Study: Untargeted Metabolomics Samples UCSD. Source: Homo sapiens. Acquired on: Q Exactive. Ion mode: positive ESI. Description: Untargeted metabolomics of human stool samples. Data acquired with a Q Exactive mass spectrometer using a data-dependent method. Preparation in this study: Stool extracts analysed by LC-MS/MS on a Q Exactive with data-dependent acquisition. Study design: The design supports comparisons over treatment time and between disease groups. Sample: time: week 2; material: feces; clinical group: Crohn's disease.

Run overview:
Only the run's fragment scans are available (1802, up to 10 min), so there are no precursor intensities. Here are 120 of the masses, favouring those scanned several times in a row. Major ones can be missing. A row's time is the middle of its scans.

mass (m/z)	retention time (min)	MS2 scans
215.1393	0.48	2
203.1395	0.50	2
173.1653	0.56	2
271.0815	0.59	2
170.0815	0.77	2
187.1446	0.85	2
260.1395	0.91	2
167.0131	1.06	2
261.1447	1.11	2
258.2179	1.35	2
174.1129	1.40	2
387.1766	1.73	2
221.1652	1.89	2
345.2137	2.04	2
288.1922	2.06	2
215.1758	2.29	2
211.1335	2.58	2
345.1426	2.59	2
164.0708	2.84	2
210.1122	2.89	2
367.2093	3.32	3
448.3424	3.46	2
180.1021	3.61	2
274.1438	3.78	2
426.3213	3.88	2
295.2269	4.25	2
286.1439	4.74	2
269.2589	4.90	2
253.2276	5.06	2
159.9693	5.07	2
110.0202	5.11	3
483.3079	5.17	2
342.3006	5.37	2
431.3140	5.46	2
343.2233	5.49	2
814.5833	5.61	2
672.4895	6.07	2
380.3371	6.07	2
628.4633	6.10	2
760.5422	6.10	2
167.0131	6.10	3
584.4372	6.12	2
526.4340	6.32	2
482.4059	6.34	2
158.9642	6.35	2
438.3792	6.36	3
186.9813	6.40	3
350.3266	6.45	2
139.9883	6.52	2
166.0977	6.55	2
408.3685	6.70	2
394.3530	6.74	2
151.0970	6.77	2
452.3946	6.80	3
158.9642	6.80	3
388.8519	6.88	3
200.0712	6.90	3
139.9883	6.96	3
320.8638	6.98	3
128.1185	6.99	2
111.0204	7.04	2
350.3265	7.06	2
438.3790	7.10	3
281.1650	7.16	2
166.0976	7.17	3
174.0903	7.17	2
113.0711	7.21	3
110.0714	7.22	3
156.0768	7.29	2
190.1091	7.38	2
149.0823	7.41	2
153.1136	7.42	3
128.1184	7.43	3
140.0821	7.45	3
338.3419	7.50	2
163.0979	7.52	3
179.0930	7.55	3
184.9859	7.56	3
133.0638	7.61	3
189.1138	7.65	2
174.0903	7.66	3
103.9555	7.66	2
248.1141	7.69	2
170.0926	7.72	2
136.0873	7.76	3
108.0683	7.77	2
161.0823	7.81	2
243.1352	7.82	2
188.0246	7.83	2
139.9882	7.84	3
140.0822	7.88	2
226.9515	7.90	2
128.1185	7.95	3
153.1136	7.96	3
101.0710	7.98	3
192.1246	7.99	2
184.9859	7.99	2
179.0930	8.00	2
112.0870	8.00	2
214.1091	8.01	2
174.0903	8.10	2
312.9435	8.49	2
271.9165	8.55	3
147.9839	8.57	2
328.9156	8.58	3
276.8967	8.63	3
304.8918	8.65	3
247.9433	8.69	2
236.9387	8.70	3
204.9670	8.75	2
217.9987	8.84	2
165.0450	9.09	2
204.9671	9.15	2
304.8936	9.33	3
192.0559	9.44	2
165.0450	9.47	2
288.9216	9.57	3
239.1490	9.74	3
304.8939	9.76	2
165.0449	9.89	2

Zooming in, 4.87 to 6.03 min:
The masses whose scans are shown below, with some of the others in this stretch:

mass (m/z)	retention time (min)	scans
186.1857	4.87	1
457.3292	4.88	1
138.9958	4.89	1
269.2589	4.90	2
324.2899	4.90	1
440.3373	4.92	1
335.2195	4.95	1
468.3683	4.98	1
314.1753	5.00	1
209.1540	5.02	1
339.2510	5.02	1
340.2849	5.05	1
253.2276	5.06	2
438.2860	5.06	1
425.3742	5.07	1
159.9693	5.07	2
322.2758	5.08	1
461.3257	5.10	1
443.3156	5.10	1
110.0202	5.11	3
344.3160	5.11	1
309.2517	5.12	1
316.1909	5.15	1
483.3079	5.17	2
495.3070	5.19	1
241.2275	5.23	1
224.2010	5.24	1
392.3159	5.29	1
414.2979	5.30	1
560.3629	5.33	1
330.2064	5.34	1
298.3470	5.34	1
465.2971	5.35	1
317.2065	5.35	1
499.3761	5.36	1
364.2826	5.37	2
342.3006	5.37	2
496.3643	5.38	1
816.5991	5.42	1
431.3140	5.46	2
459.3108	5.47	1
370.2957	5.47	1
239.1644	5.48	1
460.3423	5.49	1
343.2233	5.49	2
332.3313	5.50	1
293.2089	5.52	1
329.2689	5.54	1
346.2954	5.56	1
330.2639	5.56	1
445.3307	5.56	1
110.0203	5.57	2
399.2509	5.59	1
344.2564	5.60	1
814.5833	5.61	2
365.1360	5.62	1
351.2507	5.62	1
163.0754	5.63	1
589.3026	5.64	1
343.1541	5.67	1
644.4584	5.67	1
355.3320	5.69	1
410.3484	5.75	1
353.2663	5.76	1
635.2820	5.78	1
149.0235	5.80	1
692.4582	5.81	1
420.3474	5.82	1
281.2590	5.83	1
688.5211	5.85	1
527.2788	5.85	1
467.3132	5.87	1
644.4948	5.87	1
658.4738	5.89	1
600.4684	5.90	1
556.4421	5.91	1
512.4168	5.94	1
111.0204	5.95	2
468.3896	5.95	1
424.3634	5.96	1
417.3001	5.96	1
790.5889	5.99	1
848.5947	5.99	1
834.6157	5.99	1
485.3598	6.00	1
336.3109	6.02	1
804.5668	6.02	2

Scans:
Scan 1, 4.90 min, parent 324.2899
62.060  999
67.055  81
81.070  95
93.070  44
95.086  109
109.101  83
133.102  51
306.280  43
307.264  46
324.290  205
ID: [M+H]+ of NAE 18:2, C20H37NO2. Confidence 0.96.
Assigned peaks: 62.060 = C2H8NO+; 67.055 = C5H7+; 81.070 = C6H9+; 93.070 = C7H9+; 95.086 = C7H11+; 109.101 = C8H13+; 133.102 = C10H13+; 306.280 = C20H36NO+ (H2O lost); 307.264 = C20H35O2+ (NH3 lost); 324.290 = C20H38NO2+ (precursor)

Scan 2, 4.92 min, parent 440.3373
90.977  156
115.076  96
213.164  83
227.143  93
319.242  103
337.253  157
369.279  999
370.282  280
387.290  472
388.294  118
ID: Cholic Acid, Methyl Ester, COC(=O)CCC(C)C1CCC2C3C(O)CC4CC(O)CCC4(C)C3CC(O)C12C or a close isomer (C25H42O5, [M+NH4]+). Confidence 0.91.
Possible structures for C25H42O5 [M+NH4]+ (probability): 0.27 Cholic Acid, Methyl Ester, COC(=O)CCC(C)C1CCC2C3C(O)CC4CC(O)CCC4(C)C3CC(O)C12C; 0.06 CC(CC(C)C1CCC2C3C(O)CC4CC(O)CCC4(C)C3CC(O)C12C)C(=O)O; 0.03 COC(=O)CCC(C)C1CC(O)C2C3C(O)CC4CC(O)CCC4(C)C3CCC12C; 0.64 something else
Assigned peaks: 115.076 = C6H11O2+; 213.164 = C16H21+; 227.143 = C16H19O+; 337.253 = C24H33O+; 369.279 = C25H37O2+; 387.290 = C25H39O3+ (2 H2O + NH3 lost)

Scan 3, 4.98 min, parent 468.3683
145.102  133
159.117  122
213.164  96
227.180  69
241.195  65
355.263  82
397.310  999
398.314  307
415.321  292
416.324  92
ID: Level 2: trihydroxycholestanoic acid | C27H46O5 | [M+NH4]+ | CC(CCCC(C)C1CCC2C3C(O)CC4CC(O)CCC4(C)C3CC(O)C12C)C(=O)O. Compound class: Lipids and lipid-like molecules > Steroids and steroid derivatives.
Assigned peaks: 145.102 = C11H13+; 159.117 = C12H15+; 213.164 = C16H21+; 227.180 = C17H23+; 241.195 = C18H25+; 397.310 = C27H41O2+; 415.321 = C27H43O3+ (2 H2O + NH3 lost)

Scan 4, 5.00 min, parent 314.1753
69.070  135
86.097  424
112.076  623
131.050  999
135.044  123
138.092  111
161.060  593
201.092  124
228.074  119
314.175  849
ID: Ion formula C19H24NO3+; adduct and structure open. Confidence 1.00. Likely class: Benzodioxoles.
Assigned peaks: 69.070 = C5H9+; 86.097 = C5H12N+; 112.076 = C6H10NO+; 131.050 = C9H7O+; 135.044 = C8H7O2+; 138.092 = C8H12NO+; 161.060 = C10H9O2+; 201.092 = C13H13O2+; 314.175 = C19H24NO3+ (precursor)

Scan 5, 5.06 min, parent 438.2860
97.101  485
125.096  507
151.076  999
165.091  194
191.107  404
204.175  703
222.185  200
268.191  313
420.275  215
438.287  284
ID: Ion formula probably C24H40NO6+. Confidence 0.76.
Assigned peaks: 97.101 = C7H13+; 125.096 = C8H13O+; 151.076 = C9H11O2+; 165.091 = C10H13O2+; 191.107 = C12H15O2+; 204.175 = C14H22N+; 222.185 = C14H24NO+; 268.191 = C15H26NO3+; 420.275 = C24H38NO5+ (H2O lost); 438.287 = C24H40NO6+ (precursor)

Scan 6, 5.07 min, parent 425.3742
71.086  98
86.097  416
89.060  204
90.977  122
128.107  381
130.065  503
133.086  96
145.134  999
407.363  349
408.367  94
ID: Ion formula probably C25H49N2O3+. Confidence 0.86.
Assigned peaks: 71.086 = C5H11+; 86.097 = C5H12N+; 128.107 = C7H14NO+; 130.065 = C9H8N+; 145.134 = C7H17N2O+; 407.363 = C25H47N2O2+ (H2O lost)

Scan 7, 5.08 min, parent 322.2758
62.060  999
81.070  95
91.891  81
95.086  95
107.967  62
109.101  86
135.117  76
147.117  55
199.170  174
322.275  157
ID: N-acylethanolamine; NAE 18:3; C20H35NO2; [M+H]+.
Assigned peaks: 62.060 = C2H8NO+; 81.070 = C6H9+; 95.086 = C7H11+; 109.101 = C8H13+; 135.117 = C10H15+; 147.117 = C11H15+; 199.170 = C12H23O2+; 322.275 = C20H36NO2+ (precursor)

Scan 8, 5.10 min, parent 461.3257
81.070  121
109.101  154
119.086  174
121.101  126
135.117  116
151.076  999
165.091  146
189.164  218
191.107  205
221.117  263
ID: Ion formula C28H45O5+; adduct and structure open. Confidence 0.98. Likely class: Prenol lipids.
Assigned peaks: 81.070 = C6H9+; 109.101 = C8H13+; 119.086 = C9H11+; 121.101 = C9H13+; 135.117 = C10H15+; 151.076 = C9H11O2+; 165.091 = C10H13O2+; 189.164 = C14H21+; 191.107 = C12H15O2+; 221.117 = C13H17O3+

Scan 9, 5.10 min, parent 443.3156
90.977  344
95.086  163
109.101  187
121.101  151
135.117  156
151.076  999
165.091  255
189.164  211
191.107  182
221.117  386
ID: Ion formula C28H43O4+; adduct and structure open. Confidence 0.99. Likely class: Prenol lipids.
Assigned peaks: 95.086 = C7H11+; 109.101 = C8H13+; 121.101 = C9H13+; 135.117 = C10H15+; 151.076 = C9H11O2+; 165.091 = C10H13O2+; 189.164 = C14H21+; 191.107 = C12H15O2+; 221.117 = C13H17O3+

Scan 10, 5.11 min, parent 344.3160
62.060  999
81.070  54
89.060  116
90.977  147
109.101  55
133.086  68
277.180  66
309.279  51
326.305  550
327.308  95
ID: Ion formula C20H42NO3+; adduct and structure open. Confidence 1.00.
Assigned peaks: 62.060 = C2H8NO+; 81.070 = C6H9+; 109.101 = C8H13+; 309.279 = C20H37O2+ (H2O + NH3 lost); 326.305 = C20H40NO2+ (H2O lost)

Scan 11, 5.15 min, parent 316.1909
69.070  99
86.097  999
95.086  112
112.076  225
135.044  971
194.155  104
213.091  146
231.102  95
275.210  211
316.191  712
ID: Formula C19H25NO3, ion [M+H]+. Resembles piperettine (O=C(CCCCC=Cc1ccc2c(c1)OCO2)N1CCCCC1) but not peak for peak; possibly an isomer.
Assigned peaks: 86.097 = C5H12N+; 112.076 = C6H10NO+; 135.044 = C8H7O2+; 194.155 = C12H20NO+; 213.091 = C14H13O2+; 231.102 = C14H15O3+ (C5H11N lost); 316.191 = C19H26NO3+ (precursor)

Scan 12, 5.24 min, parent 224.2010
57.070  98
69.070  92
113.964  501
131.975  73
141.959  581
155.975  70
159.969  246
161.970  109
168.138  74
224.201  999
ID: Ion formula C14H26NO+; adduct and structure open. Much of the strong signal is not assigned to this ion.

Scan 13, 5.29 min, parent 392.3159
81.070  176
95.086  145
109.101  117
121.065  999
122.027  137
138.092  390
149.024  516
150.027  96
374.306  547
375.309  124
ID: Ion C24H42NO3+, likely [M+H]+ of C24H41NO3; structure open. Confidence 0.85. Likely class: Phenols.
Assigned peaks: 81.070 = C6H9+; 95.086 = C7H11+; 109.101 = C8H13+; 121.065 = C8H9O+; 138.092 = C8H12NO+; 149.024 = C8H5O3+; 374.306 = C24H40NO2+ (H2O lost)

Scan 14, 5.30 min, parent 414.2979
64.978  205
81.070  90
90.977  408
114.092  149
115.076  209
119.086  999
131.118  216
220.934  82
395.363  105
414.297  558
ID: Elutes with scan 13, and together they fit one molecule, C24H41NO3, as [M+H]+ there and [M+Na]+ here. The ion is then C24H41NNaO3+.
Assigned peaks: 81.070 = C6H9+; 114.092 = C6H12NO+; 115.076 = C6H11O2+; 119.086 = C9H11+; 414.297 = C24H41NNaO3+ (precursor)

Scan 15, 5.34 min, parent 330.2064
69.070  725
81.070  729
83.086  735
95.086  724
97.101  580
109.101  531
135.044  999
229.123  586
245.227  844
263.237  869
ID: Ion formula probably C20H28NO3+. Confidence 0.66.
Assigned peaks: 69.070 = C5H9+; 81.070 = C6H9+; 83.086 = C6H11+; 95.086 = C7H11+; 97.101 = C7H13+; 109.101 = C8H13+; 135.044 = C8H7O2+; 229.123 = C15H17O2+

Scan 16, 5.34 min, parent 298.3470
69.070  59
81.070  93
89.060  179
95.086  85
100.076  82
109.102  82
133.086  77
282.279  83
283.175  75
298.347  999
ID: Ion formula probably C20H44N+.

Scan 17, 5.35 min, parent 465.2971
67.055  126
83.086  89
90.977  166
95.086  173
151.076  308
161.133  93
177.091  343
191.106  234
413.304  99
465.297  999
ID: Ion formula probably C28H42NaO4+. This ion alone may not settle the call. Confidence 0.72.
Assigned peaks: 67.055 = C5H7+; 83.086 = C6H11+; 95.086 = C7H11+; 151.076 = C9H11O2+; 161.133 = C12H17+; 177.091 = C11H13O2+; 191.106 = C12H15O2+; 465.297 = C28H42NaO4+ (precursor)

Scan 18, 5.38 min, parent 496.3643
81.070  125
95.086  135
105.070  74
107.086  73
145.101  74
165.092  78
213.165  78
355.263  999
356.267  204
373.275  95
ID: Ion C28H50NO6+, likely [M+NH4]+ of C28H46O6; structure open. Much of the strong signal is not assigned to this ion.

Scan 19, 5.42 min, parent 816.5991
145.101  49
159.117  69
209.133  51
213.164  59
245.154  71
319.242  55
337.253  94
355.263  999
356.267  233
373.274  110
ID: Tentatively CC(CCC(=O)OC1CCC2(C)C(C1)CC(O)C1C2CC(O)C2(C)C(C(C)CCC(=O)O)CCC12)C1CCC2C3C(O)CC4CC(O)CCC4(C)C3CC(O)C12C (C48H78O9, [M+NH4]+). Confidence 0.51.
Possible structures for C48H78O9 [M+NH4]+ (probability): 0.51 CC(CCC(=O)OC1CCC2(C)C(C1)CC(O)C1C2CC(O)C2(C)C(C(C)CCC(=O)O)CCC12)C1CCC2C3C(O)CC4CC(O)CCC4(C)C3CC(O)C12C; 0.49 something else
Assigned peaks: 145.101 = C11H13+; 159.117 = C12H15+; 209.133 = C16H17+; 213.164 = C16H21+; 245.154 = C16H21O2+; 319.242 = C24H31+; 337.253 = C24H33O+; 355.263 = C24H35O2+; 373.274 = C24H37O3+

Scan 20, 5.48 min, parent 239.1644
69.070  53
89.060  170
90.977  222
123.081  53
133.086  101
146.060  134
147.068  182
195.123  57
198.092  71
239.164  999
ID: Ion formula C14H23O3+; adduct and structure open. A better scan would help confirm this.

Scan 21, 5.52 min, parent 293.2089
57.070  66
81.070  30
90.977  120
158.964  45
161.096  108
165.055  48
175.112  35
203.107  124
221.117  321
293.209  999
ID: By mass alone: 81.070 C6H9+, 57.070 C4H9+.

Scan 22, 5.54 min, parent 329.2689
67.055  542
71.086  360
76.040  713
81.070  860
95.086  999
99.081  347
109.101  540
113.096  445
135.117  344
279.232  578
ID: Tentatively the lipid FA 18:1;O2 methyl ester (C19H36O4, [M+H]+). Confidence 0.57.
Assigned peaks: 67.055 = C5H7+; 71.086 = C5H11+; 81.070 = C6H9+; 95.086 = C7H11+; 99.081 = C6H11O+; 109.101 = C8H13+; 113.096 = C7H13O+; 135.117 = C10H15+; 279.232 = C18H31O2+

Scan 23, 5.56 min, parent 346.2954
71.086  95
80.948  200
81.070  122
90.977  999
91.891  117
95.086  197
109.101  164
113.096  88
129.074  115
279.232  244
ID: Ion formula C19H40NO4+; adduct and structure open. A better scan would help confirm this. Much of the strong signal is not assigned to this ion.

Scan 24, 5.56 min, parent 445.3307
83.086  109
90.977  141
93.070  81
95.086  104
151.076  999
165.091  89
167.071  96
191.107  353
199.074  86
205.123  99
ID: Ion formula probably C28H45O4+. Confidence 0.74.
Assigned peaks: 83.086 = C6H11+; 93.070 = C7H9+; 95.086 = C7H11+; 151.076 = C9H11O2+; 165.091 = C10H13O2+; 167.071 = C9H11O3+; 191.107 = C12H15O2+; 205.123 = C13H17O2+

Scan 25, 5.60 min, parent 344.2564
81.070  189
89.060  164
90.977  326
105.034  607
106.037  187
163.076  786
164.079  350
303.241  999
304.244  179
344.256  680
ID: Ion formula C20H35NNaO2+; adduct and structure open. Confidence 0.97. Likely class: Organonitrogen compounds. This ion alone may not settle the call.
Assigned peaks: 81.070 = C6H9+; 105.034 = C7H5O+; 163.076 = C10H11O2+; 344.256 = C20H35NNaO2+ (precursor)

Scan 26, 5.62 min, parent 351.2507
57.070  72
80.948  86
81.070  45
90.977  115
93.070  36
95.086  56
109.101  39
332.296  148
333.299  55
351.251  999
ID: Comes out with scan 22, and the two masses fit one molecule, C19H36O4, as [M+H]+ there and [M+Na]+ here. So this ion is probably C19H36NaO4+.

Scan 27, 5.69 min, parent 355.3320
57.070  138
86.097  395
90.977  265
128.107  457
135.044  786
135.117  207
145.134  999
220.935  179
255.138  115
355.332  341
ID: Ion C21H43N2O2+, likely [M+H]+ of C21H42N2O2; structure open. Confidence 0.88.
Possible structures for C21H42N2O2 [M+H]+ (probability): 0.15 CCCCCCCCCCCCCC(=O)NCCCCCNC(C)=O (in silico); 0.85 something else
Assigned peaks: 57.070 = C4H9+; 86.097 = C5H12N+; 128.107 = C7H14NO+; 135.117 = C10H15+; 145.134 = C7H17N2O+; 355.332 = C21H43N2O2+ (precursor)

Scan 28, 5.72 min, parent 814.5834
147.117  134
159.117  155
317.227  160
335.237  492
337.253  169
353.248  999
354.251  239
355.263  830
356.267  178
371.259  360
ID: By mass alone: 159.117 C12H15+, 147.117 C11H15+.

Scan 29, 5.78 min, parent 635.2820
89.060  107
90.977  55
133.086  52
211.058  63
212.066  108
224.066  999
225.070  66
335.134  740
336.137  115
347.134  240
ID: By mass alone: 133.086 C6H13O3+, 89.060 C4H9O2+. Candidate ion formulas, none certain: C34H44NaO10+ 0.23.

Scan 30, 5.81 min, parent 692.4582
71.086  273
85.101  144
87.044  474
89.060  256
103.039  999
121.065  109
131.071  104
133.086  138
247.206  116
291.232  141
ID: Tentatively CCCCCCCCCc1ccc(OCCOCCOCCOCCOCCOCCOCCOCCOCCOCC(=O)O)cc1 or a related isomer (C35H62O12, [M+NH4]+). Confidence 0.53.
Possible structures for C35H62O12 [M+NH4]+ (probability): 0.42 CCCCCCCCCc1ccc(OCCOCCOCCOCCOCCOCCOCCOCCOCCOCC(=O)O)cc1; 0.06 CCC(C)CCC(CC)c1ccc(OCCOCCOCCOCCOCCOCCOCCOCCOCCOCC(=O)O)cc1; 0.52 something else
Assigned peaks: 71.086 = C5H11+; 85.101 = C6H13+; 87.044 = C4H7O2+; 89.060 = C4H9O2+; 103.039 = C4H7O3+; 121.065 = C8H9O+; 131.071 = C6H11O3+; 133.086 = C6H13O3+; 247.206 = C17H27O+; 291.232 = C19H31O2+

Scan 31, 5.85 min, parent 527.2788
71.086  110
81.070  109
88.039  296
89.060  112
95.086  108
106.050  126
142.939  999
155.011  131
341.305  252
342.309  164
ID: By mass alone: 106.050 C3H8NO3+, 95.086 C7H11+, 89.060 C4H9O2+, 88.039 C3H6NO2+, 81.070 C6H9+, 71.086 C5H11+.

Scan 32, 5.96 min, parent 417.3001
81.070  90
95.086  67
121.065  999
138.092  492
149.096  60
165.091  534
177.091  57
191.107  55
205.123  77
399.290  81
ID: Ion formula probably C26H41O4+. Confidence 0.89.
Assigned peaks: 81.070 = C6H9+; 95.086 = C7H11+; 121.065 = C8H9O+; 149.096 = C10H13O+; 165.091 = C10H13O2+; 177.091 = C11H13O2+; 191.107 = C12H15O2+; 205.123 = C13H17O2+; 399.290 = C26H39O3+ (H2O lost)

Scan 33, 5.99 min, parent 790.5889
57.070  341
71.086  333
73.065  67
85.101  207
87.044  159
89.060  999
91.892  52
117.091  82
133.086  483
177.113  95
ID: Ion C39H84NO14+, likely [M+NH4]+ of C39H80O14; structure open. Confidence 0.90. Likely class: Organooxygen compounds.
Possible structures for C39H80O14 [M+NH4]+ (probability): 0.26 CCCCCCCCCCCCCOCCOCCOCCOCCOCCOCCOCCOCCOCCOCCOCCOCCOCCO; 0.05 CC(C)CCCCCCCCCCOCCOCCOCCOCCOCCOCCOCCOCCOCCOCCOCCOCCOCCO; 0.69 something else
Assigned peaks: 57.070 = C4H9+; 71.086 = C5H11+; 73.065 = C4H9O+; 85.101 = C6H13+; 87.044 = C4H7O2+; 89.060 = C4H9O2+; 117.091 = C6H13O2+; 133.086 = C6H13O3+; 177.113 = C8H17O4+

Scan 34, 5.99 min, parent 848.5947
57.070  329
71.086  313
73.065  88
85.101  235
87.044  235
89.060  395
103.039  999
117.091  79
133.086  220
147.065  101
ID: Ion C41H86NO16+, likely [M+NH4]+ of C41H82O16; structure open. Confidence 0.78. Likely class: Carboxylic acids and derivatives.
Possible structures for C41H82O16 [M+NH4]+ (probability): 0.09 CCCCCCCCCCCCCOCCOCCOCCOCCOCCOCCOCCOCCOCCOCCOCCOCCOCCOCC(=O)O (in silico); 0.03 CCCCCCCCCCCCCOC(=O)COCCOCCOCCOCCOCCOCCOCCOCCOCCOCCOCCOCCOCCO (in silico); 0.88 something else
Assigned peaks: 57.070 = C4H9+; 71.086 = C5H11+; 73.065 = C4H9O+; 85.101 = C6H13+; 87.044 = C4H7O2+; 89.060 = C4H9O2+; 103.039 = C4H7O3+; 117.091 = C6H13O2+; 133.086 = C6H13O3+; 147.065 = C6H11O4+

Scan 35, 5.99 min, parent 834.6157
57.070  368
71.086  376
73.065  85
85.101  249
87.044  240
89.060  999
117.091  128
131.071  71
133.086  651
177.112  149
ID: Ion C41H88NO15+, likely [M+NH4]+ of C41H84O15; structure open. Confidence 0.82. Likely class: Organooxygen compounds.
Possible structures for C41H84O15 [M+NH4]+ (probability): 0.28 CCCCCCCCCCCCCOCCOCCOCCOCCOCCOCCOCCOCCOCCOCCOCCOCCOCCOCCO; 0.06 CC(C)CCCCCCCCCCOCCOCCOCCOCCOCCOCCOCCOCCOCCOCCOCCOCCOCCOCCO; 0.66 something else
Assigned peaks: 57.070 = C4H9+; 71.086 = C5H11+; 73.065 = C4H9O+; 85.101 = C6H13+; 87.044 = C4H7O2+; 89.060 = C4H9O2+; 117.091 = C6H13O2+; 131.071 = C6H11O3+; 133.086 = C6H13O3+; 177.112 = C8H17O4+

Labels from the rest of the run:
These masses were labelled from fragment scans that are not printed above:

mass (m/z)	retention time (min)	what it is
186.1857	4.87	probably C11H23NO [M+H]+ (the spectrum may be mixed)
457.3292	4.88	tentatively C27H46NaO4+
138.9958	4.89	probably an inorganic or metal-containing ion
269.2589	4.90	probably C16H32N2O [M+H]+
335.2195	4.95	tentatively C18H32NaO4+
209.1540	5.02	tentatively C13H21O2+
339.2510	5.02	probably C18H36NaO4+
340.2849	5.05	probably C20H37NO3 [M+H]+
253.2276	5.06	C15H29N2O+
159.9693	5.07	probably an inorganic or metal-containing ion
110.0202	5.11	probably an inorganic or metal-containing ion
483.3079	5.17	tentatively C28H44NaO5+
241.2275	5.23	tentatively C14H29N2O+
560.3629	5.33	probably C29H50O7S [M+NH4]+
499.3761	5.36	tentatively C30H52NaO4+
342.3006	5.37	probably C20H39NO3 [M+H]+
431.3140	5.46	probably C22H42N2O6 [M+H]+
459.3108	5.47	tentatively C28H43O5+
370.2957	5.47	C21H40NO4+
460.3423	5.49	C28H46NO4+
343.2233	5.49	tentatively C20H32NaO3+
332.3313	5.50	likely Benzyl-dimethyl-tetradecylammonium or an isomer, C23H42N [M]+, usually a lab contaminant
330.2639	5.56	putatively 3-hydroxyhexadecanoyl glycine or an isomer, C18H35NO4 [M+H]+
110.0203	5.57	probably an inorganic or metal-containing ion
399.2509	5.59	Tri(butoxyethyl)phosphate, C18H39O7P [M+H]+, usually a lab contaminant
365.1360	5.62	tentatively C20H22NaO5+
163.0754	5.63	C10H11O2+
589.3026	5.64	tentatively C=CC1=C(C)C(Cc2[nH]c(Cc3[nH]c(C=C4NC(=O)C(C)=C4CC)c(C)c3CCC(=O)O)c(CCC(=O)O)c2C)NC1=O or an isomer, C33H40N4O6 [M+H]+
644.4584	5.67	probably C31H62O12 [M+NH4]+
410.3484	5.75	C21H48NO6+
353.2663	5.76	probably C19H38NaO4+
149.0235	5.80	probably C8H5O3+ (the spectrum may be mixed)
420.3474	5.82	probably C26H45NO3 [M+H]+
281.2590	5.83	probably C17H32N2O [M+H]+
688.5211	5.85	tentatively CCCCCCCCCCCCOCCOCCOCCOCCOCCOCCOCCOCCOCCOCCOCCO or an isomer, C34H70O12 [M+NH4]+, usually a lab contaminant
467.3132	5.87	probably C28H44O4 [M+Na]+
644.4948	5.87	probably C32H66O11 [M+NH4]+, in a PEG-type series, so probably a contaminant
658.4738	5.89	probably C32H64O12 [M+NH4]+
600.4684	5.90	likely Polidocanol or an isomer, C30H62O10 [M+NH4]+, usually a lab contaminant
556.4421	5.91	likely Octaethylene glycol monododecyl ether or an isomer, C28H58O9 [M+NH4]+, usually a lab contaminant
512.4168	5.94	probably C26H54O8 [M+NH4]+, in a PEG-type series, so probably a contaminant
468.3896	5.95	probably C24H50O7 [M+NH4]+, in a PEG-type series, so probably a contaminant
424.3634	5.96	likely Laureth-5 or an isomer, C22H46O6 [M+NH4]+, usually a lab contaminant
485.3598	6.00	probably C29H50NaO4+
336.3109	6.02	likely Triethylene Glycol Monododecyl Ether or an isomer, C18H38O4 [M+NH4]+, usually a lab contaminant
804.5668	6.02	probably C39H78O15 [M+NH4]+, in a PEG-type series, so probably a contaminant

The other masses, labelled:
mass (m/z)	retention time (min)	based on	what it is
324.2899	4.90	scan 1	NAE 18:2, C20H37NO2 [M+H]+
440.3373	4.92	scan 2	Cholic Acid, Methyl Ester or an isomer, C25H42O5 [M+NH4]+
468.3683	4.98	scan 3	putatively trihydroxycholestanoic acid, C27H46O5 [M+NH4]+
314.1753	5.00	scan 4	C19H24NO3+
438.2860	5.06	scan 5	tentatively C24H40NO6+
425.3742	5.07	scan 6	tentatively C25H49N2O3+
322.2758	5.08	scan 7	NAE 18:3, C20H35NO2 [M+H]+
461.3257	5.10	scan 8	C28H45O5+
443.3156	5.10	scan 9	C28H43O4+
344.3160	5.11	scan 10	C20H42NO3+
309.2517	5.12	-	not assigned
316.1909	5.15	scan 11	tentatively piperettine or an isomer, C19H25NO3 [M+H]+
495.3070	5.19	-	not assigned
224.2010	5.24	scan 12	probably C14H26NO+ (the spectrum may be mixed)
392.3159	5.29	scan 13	probably C24H41NO3 [M+H]+
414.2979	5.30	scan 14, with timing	probably [M+Na]+ of the molecule that gives 392.3159 (C24H41NO3)
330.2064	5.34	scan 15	tentatively C20H28NO3+
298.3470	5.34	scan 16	tentatively C20H44N+
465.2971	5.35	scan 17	tentatively C28H42NaO4+
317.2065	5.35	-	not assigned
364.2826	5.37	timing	probably [M+Na]+ of the molecule that gives 342.3006 (C20H39NO3)
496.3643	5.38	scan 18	probably C28H46O6 [M+NH4]+ (the spectrum may be mixed)
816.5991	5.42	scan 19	tentatively CC(CCC(=O)OC1CCC2(C)C(C1)CC(O)C1C2CC(O)C2(C)C(C(C)CCC(=O)O)CCC12)C1CCC2C3C(O)CC4CC(O)CCC4(C)C3CC(O)C12C, C48H78O9 [M+NH4]+
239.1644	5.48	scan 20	probably C14H23O3+
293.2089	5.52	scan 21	not assigned
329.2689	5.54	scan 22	tentatively FA 18:1;O2 methyl ester, C19H36O4 [M+H]+
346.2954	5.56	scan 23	probably C19H40NO4+ (the spectrum may be mixed)
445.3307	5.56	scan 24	tentatively C28H45O4+
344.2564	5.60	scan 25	probably C20H35NNaO2+
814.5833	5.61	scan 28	not assigned
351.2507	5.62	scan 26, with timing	probably [M+Na]+ of the molecule that gives 329.2689 (tentatively FA 18:1;O2 methyl ester)
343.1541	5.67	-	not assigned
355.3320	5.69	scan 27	probably C21H42N2O2 [M+H]+
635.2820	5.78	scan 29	not assigned
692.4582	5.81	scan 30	tentatively CCCCCCCCCc1ccc(OCCOCCOCCOCCOCCOCCOCCOCCOCCOCC(=O)O)cc1 or an isomer, C35H62O12 [M+NH4]+, usually a lab contaminant
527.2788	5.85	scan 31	not assigned
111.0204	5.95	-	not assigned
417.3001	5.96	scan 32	tentatively C26H41O4+
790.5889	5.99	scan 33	probably C39H80O14 [M+NH4]+
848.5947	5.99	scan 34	probably C41H82O16 [M+NH4]+, in a PEG-type series, so probably a contaminant
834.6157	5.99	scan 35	probably C41H84O15 [M+NH4]+

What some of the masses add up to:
- At 5.29 min, 2 masses probably come from one molecule, C24H41NO3: 392.3159 [M+H]+ and 414.2979 [M+Na]+.
- At 5.37 min, 2 masses probably come from one molecule, C20H39NO3: 342.3006 [M+H]+ and 364.2826 [M+Na]+.
- At 5.54 min, 2 masses probably come from one molecule, tentatively FA 18:1;O2 methyl ester (C19H36O4): 329.2689 [M+H]+ and 351.2507 [M+Na]+.